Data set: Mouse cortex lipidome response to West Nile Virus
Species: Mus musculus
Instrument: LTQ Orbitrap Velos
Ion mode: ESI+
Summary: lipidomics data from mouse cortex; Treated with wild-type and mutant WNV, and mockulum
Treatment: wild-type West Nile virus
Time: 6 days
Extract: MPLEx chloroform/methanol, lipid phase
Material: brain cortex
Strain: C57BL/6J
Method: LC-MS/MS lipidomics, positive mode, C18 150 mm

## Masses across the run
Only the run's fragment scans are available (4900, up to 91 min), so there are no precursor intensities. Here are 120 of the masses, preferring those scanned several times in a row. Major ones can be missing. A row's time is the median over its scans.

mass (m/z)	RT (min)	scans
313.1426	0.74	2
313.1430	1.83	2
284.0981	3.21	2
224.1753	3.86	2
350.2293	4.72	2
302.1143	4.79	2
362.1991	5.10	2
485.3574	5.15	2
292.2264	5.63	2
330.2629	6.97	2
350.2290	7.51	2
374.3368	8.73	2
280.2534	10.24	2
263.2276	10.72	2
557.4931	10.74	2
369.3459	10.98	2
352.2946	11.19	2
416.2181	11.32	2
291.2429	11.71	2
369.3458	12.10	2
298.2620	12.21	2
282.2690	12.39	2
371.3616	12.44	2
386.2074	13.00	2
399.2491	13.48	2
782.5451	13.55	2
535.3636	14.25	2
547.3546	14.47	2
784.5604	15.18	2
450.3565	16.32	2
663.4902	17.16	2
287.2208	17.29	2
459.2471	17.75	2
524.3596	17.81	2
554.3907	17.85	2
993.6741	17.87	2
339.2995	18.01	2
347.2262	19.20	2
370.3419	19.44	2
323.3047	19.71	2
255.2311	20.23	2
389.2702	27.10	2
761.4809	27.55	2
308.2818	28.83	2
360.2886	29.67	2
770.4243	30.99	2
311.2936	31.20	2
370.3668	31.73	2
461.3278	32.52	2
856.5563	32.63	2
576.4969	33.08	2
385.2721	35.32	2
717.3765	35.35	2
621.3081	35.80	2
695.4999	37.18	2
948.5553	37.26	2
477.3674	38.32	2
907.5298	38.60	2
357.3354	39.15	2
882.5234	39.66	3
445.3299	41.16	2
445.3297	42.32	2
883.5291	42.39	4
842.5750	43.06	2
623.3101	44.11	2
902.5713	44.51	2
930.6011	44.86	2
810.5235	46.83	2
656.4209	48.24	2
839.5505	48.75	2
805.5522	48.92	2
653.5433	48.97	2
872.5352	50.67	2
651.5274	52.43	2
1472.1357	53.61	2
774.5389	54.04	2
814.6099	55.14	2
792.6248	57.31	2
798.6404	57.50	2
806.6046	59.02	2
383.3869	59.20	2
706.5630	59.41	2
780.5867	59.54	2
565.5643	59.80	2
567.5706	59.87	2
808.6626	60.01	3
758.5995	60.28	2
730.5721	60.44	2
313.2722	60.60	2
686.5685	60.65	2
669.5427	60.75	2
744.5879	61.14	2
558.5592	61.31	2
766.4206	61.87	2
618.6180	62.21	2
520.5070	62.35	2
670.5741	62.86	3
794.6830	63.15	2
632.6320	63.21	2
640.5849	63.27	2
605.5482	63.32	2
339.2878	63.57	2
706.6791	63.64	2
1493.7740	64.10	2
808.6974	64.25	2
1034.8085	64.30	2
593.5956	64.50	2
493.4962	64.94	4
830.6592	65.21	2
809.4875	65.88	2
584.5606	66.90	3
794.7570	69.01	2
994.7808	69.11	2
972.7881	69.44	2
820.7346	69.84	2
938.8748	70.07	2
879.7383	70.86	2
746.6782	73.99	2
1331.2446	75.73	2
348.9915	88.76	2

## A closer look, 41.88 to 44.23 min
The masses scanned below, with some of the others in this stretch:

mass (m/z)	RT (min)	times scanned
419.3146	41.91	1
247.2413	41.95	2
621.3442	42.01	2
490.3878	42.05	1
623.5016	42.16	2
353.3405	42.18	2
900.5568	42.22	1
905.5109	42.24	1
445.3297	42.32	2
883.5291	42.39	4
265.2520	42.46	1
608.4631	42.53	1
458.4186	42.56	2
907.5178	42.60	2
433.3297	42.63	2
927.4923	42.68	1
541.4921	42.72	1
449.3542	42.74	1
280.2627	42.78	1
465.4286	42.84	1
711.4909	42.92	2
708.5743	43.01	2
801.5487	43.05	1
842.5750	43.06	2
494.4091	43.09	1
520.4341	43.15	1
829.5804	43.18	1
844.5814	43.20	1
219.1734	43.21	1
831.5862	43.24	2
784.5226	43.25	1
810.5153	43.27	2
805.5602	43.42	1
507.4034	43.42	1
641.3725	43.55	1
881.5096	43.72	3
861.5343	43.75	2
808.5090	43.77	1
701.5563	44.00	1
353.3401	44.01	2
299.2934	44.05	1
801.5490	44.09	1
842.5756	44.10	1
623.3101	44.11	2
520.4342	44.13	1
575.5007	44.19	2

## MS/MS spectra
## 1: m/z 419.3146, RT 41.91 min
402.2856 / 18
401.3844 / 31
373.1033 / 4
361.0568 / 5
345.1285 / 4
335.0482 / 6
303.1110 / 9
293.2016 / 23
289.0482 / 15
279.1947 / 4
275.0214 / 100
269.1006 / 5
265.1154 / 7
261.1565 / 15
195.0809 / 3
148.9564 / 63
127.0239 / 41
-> Ion formula probably C26H43O4+. This scan alone may not settle the call. Much of the strong signal is not assigned to this ion.

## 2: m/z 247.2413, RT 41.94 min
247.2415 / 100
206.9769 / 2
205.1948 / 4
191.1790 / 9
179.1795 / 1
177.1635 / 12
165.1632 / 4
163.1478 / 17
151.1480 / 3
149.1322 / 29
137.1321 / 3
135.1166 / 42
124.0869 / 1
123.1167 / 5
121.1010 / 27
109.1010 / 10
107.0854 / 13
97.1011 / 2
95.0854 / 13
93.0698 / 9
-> Ion formula C18H31+; adduct and structure open. Confidence 1.00.
Peaks:
  93.0698 C7H9+
  95.0854 C7H11+
  97.1011 C7H13+
  107.0854 C8H11+
  109.1010 C8H13+
  121.1010 C9H13+
  123.1167 C9H15+
  135.1166 C10H15+
  137.1321 C10H17+
  149.1322 C11H17+
  151.1480 C11H19+
  163.1478 C12H19+
  165.1632 C12H21+
  177.1635 C13H21+
  191.1790 C14H23+
  205.1948 C15H25+
  247.2415 C18H31+ precursor

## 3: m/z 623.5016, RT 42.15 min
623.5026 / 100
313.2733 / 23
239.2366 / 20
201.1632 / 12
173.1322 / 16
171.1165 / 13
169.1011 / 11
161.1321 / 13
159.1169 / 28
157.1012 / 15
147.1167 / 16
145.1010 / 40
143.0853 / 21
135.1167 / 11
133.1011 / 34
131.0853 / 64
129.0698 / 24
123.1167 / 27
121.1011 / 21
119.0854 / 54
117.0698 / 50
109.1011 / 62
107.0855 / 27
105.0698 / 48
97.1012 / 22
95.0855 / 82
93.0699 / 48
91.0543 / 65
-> Likely formula C41H68O5 ([M+H-H2O]+, ion C41H67O4+). Confidence 0.96. Likely class: Glycerolipids.
Peaks:
  91.0543 C7H7+
  93.0699 C7H9+
  95.0855 C7H11+
  97.1012 C7H13+
  105.0698 C8H9+
  107.0855 C8H11+
  109.1011 C8H13+
  117.0698 C9H9+
  119.0854 C9H11+
  121.1011 C9H13+
  123.1167 C9H15+
  129.0698 C10H9+
  131.0853 C10H11+
  133.1011 C10H13+
  135.1167 C10H15+
  143.0853 C11H11+
  145.1010 C11H13+
  147.1167 C11H15+
  157.1012 C12H13+
  159.1169 C12H15+
  161.1321 C12H17+
  169.1011 C13H13+
  171.1165 C13H15+
  173.1322 C13H17+
  201.1632 C15H21+
  239.2366 C16H31O+
  313.2733 C19H37O3+
  623.5026 C41H67O4+ precursor

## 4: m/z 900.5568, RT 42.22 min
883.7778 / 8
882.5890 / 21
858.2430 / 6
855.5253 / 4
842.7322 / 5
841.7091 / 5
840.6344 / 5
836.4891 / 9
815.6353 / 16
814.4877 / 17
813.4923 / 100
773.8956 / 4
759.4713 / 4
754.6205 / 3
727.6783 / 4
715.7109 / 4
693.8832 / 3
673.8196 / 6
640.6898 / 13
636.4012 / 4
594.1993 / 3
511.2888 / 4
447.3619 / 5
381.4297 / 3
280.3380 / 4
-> [M+NH4]+ of PI 38:6, C47H79O13P. This ion alone may not settle the call. Confidence 0.91.
Peaks:
  447.3619 C32H47O+
  511.2888 C27H43O9+
  636.4012 C35H59NO7P+
  813.4923 C43H74O12P+
  814.4877 C42H73NO12P+

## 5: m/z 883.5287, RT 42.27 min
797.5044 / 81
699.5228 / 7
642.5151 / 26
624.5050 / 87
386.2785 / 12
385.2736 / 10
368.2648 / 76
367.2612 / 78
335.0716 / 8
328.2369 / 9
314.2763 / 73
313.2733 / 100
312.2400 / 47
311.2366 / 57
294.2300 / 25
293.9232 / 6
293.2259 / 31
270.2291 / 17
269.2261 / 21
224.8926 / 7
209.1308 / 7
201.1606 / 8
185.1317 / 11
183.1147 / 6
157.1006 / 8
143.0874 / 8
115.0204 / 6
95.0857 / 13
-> Likely the lipid PI 38:6 (C47H79O13P, [M+H]+). Confidence 0.90.
Peaks:
  95.0857 C7H11+
  157.1006 C12H13+
  183.1147 C7H20O3P+
  185.1317 C14H17+
  209.1308 C9H22O3P+
  269.2261 C20H29+
  293.2259 C22H29+
  311.2366 C22H31O+
  313.2733 C19H37O3+
  385.2736 C25H37O3+
  642.5151 C41H71O3P+•

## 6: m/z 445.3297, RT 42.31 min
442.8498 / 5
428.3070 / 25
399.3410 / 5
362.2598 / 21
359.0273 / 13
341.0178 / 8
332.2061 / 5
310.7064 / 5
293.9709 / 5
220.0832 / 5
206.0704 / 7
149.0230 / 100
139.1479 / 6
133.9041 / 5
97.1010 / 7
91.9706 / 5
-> Likely siloxane background ion. This scan alone may not settle the call. Confidence 0.93.

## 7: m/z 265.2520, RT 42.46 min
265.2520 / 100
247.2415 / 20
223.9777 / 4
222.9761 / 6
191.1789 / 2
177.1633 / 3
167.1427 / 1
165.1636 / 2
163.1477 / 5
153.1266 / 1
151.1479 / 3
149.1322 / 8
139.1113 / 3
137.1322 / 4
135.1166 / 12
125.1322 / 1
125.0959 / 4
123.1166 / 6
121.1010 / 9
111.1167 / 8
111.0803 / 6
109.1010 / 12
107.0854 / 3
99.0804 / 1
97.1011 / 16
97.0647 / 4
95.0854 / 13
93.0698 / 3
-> Ion formula C18H33O+; adduct and structure open. Confidence 1.00. Likely class: Fatty Acyls.
Peaks:
  93.0698 C7H9+
  95.0854 C7H11+
  97.0647 C6H9O+
  97.1011 C7H13+
  99.0804 C6H11O+
  107.0854 C8H11+
  109.1010 C8H13+
  111.0803 C7H11O+
  111.1167 C8H15+
  121.1010 C9H13+
  123.1166 C9H15+
  125.0959 C8H13O+
  125.1322 C9H17+
  135.1166 C10H15+
  137.1322 C10H17+
  139.1113 C9H15O+
  149.1322 C11H17+
  151.1479 C11H19+
  153.1266 C10H17O+
  163.1477 C12H19+
  165.1636 C12H21+
  167.1427 C11H19O+
  177.1633 C13H21+
  191.1789 C14H23+
  247.2415 C18H31+
  265.2520 C18H33O+ precursor

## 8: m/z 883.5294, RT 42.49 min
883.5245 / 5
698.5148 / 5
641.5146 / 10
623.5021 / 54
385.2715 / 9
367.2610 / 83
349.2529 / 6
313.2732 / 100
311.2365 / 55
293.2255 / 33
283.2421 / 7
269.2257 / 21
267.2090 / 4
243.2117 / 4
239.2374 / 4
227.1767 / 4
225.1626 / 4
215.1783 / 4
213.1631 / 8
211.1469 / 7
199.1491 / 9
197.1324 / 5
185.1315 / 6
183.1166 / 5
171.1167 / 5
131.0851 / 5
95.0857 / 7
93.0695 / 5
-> [M+H]+ of PI 38:6, C47H79O13P. Confidence 0.95.
Peaks:
  93.0695 C7H9+
  95.0857 C7H11+
  131.0851 C10H11+
  171.1167 C13H15+
  183.1166 C14H15+
  185.1315 C14H17+
  197.1324 C15H17+
  211.1469 C16H19+
  213.1631 C16H21+
  225.1626 C17H21+
  239.2374 C16H31O+
  269.2257 C20H29+
  283.2421 C21H31+
  293.2255 C22H29+
  311.2365 C22H31O+
  313.2732 C19H37O3+
  349.2529 C25H33O+
  367.2610 C18H40O5P+
  641.5146 C41H69O5+
  883.5245 C47H80O13P+ precursor

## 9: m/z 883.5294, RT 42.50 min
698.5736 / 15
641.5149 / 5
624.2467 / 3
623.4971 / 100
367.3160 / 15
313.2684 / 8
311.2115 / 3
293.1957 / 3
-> Likely formula C47H79O13P ([M+H]+, ion C47H80O13P+). Confidence 0.74. Likely class: Glycerophospholipids.
Peaks:
  641.5149 C41H69O5+

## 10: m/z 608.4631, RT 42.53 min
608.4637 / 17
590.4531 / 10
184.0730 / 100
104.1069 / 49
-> Fragments are those of a lysophosphatidylcholine. Mass fits LPC 24:0, C32H66NO7P, as [M+H]+.
Peaks:
  104.1069 C5H14NO+
  184.0730 C5H15NO4P+
  590.4531 C32H65NO6P+
  608.4637 C32H67NO7P+ precursor

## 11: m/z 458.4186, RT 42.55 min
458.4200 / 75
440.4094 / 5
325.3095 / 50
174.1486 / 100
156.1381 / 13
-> Likely formula C27H55NO4 ([M+H]+, ion C27H56NO4+). Confidence 0.94. Likely class: Fatty Acyls.
Structure candidates for C27H55NO4 [M+H]+, most likely first:
  CCCCCCCCCCCCCCCCCC(=O)OC(C)CN(CC(C)O)CC(C)O (in silico): 10%
  other: 90%
Peaks:
  156.1381 C9H18NO+
  174.1486 C9H20NO2+
  325.3095 C21H41O2+
  440.4094 C27H54NO3+
  458.4200 C27H56NO4+ precursor

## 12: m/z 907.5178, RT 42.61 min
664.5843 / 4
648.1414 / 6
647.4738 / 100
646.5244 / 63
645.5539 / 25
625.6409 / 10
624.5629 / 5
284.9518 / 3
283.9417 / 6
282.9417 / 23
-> Likely the lipid PI 38:6 (C47H79O13P, [M+Na]+). The selected precursor is its M+2 isotope peak. Confidence 0.72.

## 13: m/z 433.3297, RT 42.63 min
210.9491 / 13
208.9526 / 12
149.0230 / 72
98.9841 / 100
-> Ion formula probably C27H45O4+. Much of the strong signal is not assigned to this ion.

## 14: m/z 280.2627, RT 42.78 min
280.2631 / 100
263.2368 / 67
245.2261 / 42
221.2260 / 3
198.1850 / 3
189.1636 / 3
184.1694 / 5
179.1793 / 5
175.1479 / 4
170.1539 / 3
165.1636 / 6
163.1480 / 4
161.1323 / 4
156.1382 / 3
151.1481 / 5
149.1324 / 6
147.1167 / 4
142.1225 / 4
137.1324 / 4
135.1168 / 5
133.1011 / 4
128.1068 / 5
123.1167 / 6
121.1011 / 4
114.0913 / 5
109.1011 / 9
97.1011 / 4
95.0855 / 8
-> Ion formula C18H34NO+; adduct and structure open. Confidence 1.00. Likely class: Fatty Acyls.
Peaks:
  95.0855 C7H11+
  97.1011 C7H13+
  109.1011 C8H13+
  114.0913 C6H12NO+
  121.1011 C9H13+
  123.1167 C9H15+
  128.1068 C7H14NO+
  133.1011 C10H13+
  135.1168 C10H15+
  137.1324 C10H17+
  142.1225 C8H16NO+
  147.1167 C11H15+
  149.1324 C11H17+
  151.1481 C11H19+
  156.1382 C9H18NO+
  163.1480 C12H19+
  165.1636 C12H21+
  170.1539 C10H20NO+
  179.1793 C13H23+
  184.1694 C11H22NO+
  198.1850 C12H24NO+
  221.2260 C16H29+
  245.2261 C18H29+
  263.2368 C18H31O+
  280.2631 C18H34NO+ precursor

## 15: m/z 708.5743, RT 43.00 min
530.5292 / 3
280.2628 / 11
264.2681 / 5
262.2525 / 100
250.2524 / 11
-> Likely the lipid HexCer 36:2;O2 (C42H79NO8, [M+H-H2O]+). Confidence 0.76.
Peaks:
  250.2524 C17H32N+
  262.2525 C18H32N+
  264.2681 C18H34N+
  280.2628 C18H34NO+

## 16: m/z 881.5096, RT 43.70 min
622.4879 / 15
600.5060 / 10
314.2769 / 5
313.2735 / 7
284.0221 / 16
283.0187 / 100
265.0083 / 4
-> Likely formula C45H79O13P ([M+Na]+, ion C45H79NaO13P+). Confidence 0.96.
Peaks:
  265.0083 C6H11NaO8P+
  283.0187 C6H13NaO9P+
  313.2735 C19H37O3+

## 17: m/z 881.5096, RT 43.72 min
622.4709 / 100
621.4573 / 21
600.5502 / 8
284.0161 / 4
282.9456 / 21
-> Likely formula C45H79O13P ([M+Na]+, ion C45H79NaO13P+). Confidence 0.92. Likely class: Glycerophospholipids. This scan alone may not settle the call.
Peaks:
  282.9456 C4H5NaO11P+

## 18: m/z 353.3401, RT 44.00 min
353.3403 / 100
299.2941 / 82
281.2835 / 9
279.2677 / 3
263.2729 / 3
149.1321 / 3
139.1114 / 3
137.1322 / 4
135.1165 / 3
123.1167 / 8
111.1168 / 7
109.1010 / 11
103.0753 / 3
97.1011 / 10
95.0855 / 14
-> Ion formula probably C23H45O2+. Confidence 0.88.
Peaks:
  95.0855 C7H11+
  97.1011 C7H13+
  103.0753 C5H11O2+
  109.1010 C8H13+
  111.1168 C8H15+
  123.1167 C9H15+
  137.1322 C10H17+
  281.2835 C19H37O+
  299.2941 C19H39O2+
  353.3403 C23H45O2+ precursor

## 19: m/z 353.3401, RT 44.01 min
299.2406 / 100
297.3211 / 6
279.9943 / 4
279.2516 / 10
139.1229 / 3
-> Ion formula probably C23H45O2+. This scan alone may not settle the call. Much of the strong signal is not assigned to this ion.

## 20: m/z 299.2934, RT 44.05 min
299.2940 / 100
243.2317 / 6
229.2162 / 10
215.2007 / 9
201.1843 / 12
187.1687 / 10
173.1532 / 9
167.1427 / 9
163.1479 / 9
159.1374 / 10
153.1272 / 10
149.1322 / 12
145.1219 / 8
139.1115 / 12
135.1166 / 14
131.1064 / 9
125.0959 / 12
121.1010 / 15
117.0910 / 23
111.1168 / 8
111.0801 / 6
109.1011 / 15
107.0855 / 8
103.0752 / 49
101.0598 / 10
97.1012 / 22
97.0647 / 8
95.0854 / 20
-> Ion formula C19H39O2+; adduct and structure open. Confidence 1.00.
Peaks:
  95.0854 C7H11+
  97.0647 C6H9O+
  97.1012 C7H13+
  101.0598 C5H9O2+
  103.0752 C5H11O2+
  107.0855 C8H11+
  109.1011 C8H13+
  111.0801 C7H11O+
  111.1168 C8H15+
  117.0910 C6H13O2+
  121.1010 C9H13+
  125.0959 C8H13O+
  131.1064 C7H15O2+
  135.1166 C10H15+
  139.1115 C9H15O+
  145.1219 C8H17O2+
  149.1322 C11H17+
  153.1272 C10H17O+
  159.1374 C9H19O2+
  163.1479 C12H19+
  173.1532 C10H21O2+
  187.1687 C11H23O2+
  201.1843 C12H25O2+
  215.2007 C13H27O2+
  229.2162 C14H29O2+
  243.2317 C15H31O2+
  299.2940 C19H39O2+ precursor

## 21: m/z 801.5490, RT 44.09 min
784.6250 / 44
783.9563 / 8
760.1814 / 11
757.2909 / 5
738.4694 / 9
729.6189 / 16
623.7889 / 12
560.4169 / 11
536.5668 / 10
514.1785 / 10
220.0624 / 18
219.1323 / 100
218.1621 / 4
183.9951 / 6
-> Ion formula probably C48H73N4O6+. This ion alone may not settle the call.

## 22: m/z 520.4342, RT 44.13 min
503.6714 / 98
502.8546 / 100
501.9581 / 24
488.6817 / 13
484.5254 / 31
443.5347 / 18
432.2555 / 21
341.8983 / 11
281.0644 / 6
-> Ion formula probably C32H58NO4+. This scan alone may not settle the call. Much of the strong signal is not assigned to this ion.

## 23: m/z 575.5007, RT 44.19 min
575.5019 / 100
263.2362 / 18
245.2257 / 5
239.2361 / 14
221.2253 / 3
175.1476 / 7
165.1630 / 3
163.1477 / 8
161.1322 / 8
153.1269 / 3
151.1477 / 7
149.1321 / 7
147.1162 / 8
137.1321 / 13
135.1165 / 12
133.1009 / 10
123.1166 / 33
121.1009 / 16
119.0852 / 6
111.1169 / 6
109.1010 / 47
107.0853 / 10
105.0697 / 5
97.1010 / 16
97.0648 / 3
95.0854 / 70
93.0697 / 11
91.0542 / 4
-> Ion formula C37H67O4+; adduct and structure open. Confidence 0.99. Likely class: Glycerolipids.
Peaks:
  91.0542 C7H7+
  93.0697 C7H9+
  95.0854 C7H11+
  97.1010 C7H13+
  105.0697 C8H9+
  107.0853 C8H11+
  109.1010 C8H13+
  111.1169 C8H15+
  119.0852 C9H11+
  121.1009 C9H13+
  123.1166 C9H15+
  133.1009 C10H13+
  135.1165 C10H15+
  137.1321 C10H17+
  147.1162 C11H15+
  149.1321 C11H17+
  151.1477 C11H19+
  153.1269 C10H17O+
  161.1322 C12H17+
  163.1477 C12H19+
  175.1476 C13H19+
  239.2361 C16H31O+
  245.2257 C18H29+
  263.2362 C18H31O+
  575.5019 C37H67O4+ precursor

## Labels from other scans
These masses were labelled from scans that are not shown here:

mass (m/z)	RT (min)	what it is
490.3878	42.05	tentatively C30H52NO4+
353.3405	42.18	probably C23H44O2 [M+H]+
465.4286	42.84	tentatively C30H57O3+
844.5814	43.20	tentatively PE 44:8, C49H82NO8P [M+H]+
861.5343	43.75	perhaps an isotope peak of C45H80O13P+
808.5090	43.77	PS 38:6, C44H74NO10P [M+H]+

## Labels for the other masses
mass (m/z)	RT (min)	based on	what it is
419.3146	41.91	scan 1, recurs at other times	tentatively C26H43O4+ (the spectrum may be mixed) (perhaps background, or a peak's tail)
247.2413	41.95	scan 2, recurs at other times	C18H31+ (perhaps background, or a peak's tail)
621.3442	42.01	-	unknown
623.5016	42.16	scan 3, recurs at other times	probably C41H68O5 [M+H-H2O]+ (perhaps background, or a peak's tail)
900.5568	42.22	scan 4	likely PI 38:6, C47H79O13P [M+NH4]+
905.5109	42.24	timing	probably [M+Na]+ of the molecule that gives 900.5568 (likely PI 38:6)
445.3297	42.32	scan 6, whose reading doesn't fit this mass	unknown
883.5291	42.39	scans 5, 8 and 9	likely PI 38:6, C47H79O13P [M+H]+
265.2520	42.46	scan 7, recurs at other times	C18H33O+ (perhaps background, or a peak's tail)
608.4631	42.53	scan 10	LPC 24:0, C32H66NO7P [M+H]+
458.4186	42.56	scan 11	probably C27H55NO4 [M+H]+
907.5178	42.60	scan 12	perhaps an isotope peak of C47H79NaO13P+
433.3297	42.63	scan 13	tentatively C27H45O4+ (the spectrum may be mixed)
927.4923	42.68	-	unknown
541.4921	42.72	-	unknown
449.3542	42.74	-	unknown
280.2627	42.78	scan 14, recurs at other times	C18H34NO+ (perhaps background, or a peak's tail)
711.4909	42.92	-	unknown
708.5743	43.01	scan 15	likely HexCer 36:2;O2, C42H79NO8 [M+H-H2O]+
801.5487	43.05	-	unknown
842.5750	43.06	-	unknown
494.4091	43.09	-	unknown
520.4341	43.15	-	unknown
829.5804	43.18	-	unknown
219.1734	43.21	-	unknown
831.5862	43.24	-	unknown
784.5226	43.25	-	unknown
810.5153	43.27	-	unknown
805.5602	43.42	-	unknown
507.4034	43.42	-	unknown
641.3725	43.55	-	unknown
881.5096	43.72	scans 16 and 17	probably C45H79O13P [M+Na]+
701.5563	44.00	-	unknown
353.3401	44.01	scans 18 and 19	tentatively C23H45O2+
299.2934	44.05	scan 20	C19H39O2+
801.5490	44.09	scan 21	tentatively C48H73N4O6+
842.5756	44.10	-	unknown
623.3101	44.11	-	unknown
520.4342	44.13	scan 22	tentatively C32H58NO4+ (the spectrum may be mixed)
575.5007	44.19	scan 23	C37H67O4+

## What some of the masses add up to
- At 42.22 min, 2 masses probably come from one molecule, likely PI 38:6 (C47H79O13P): 900.5568 [M+NH4]+ and 905.5109 [M+Na]+.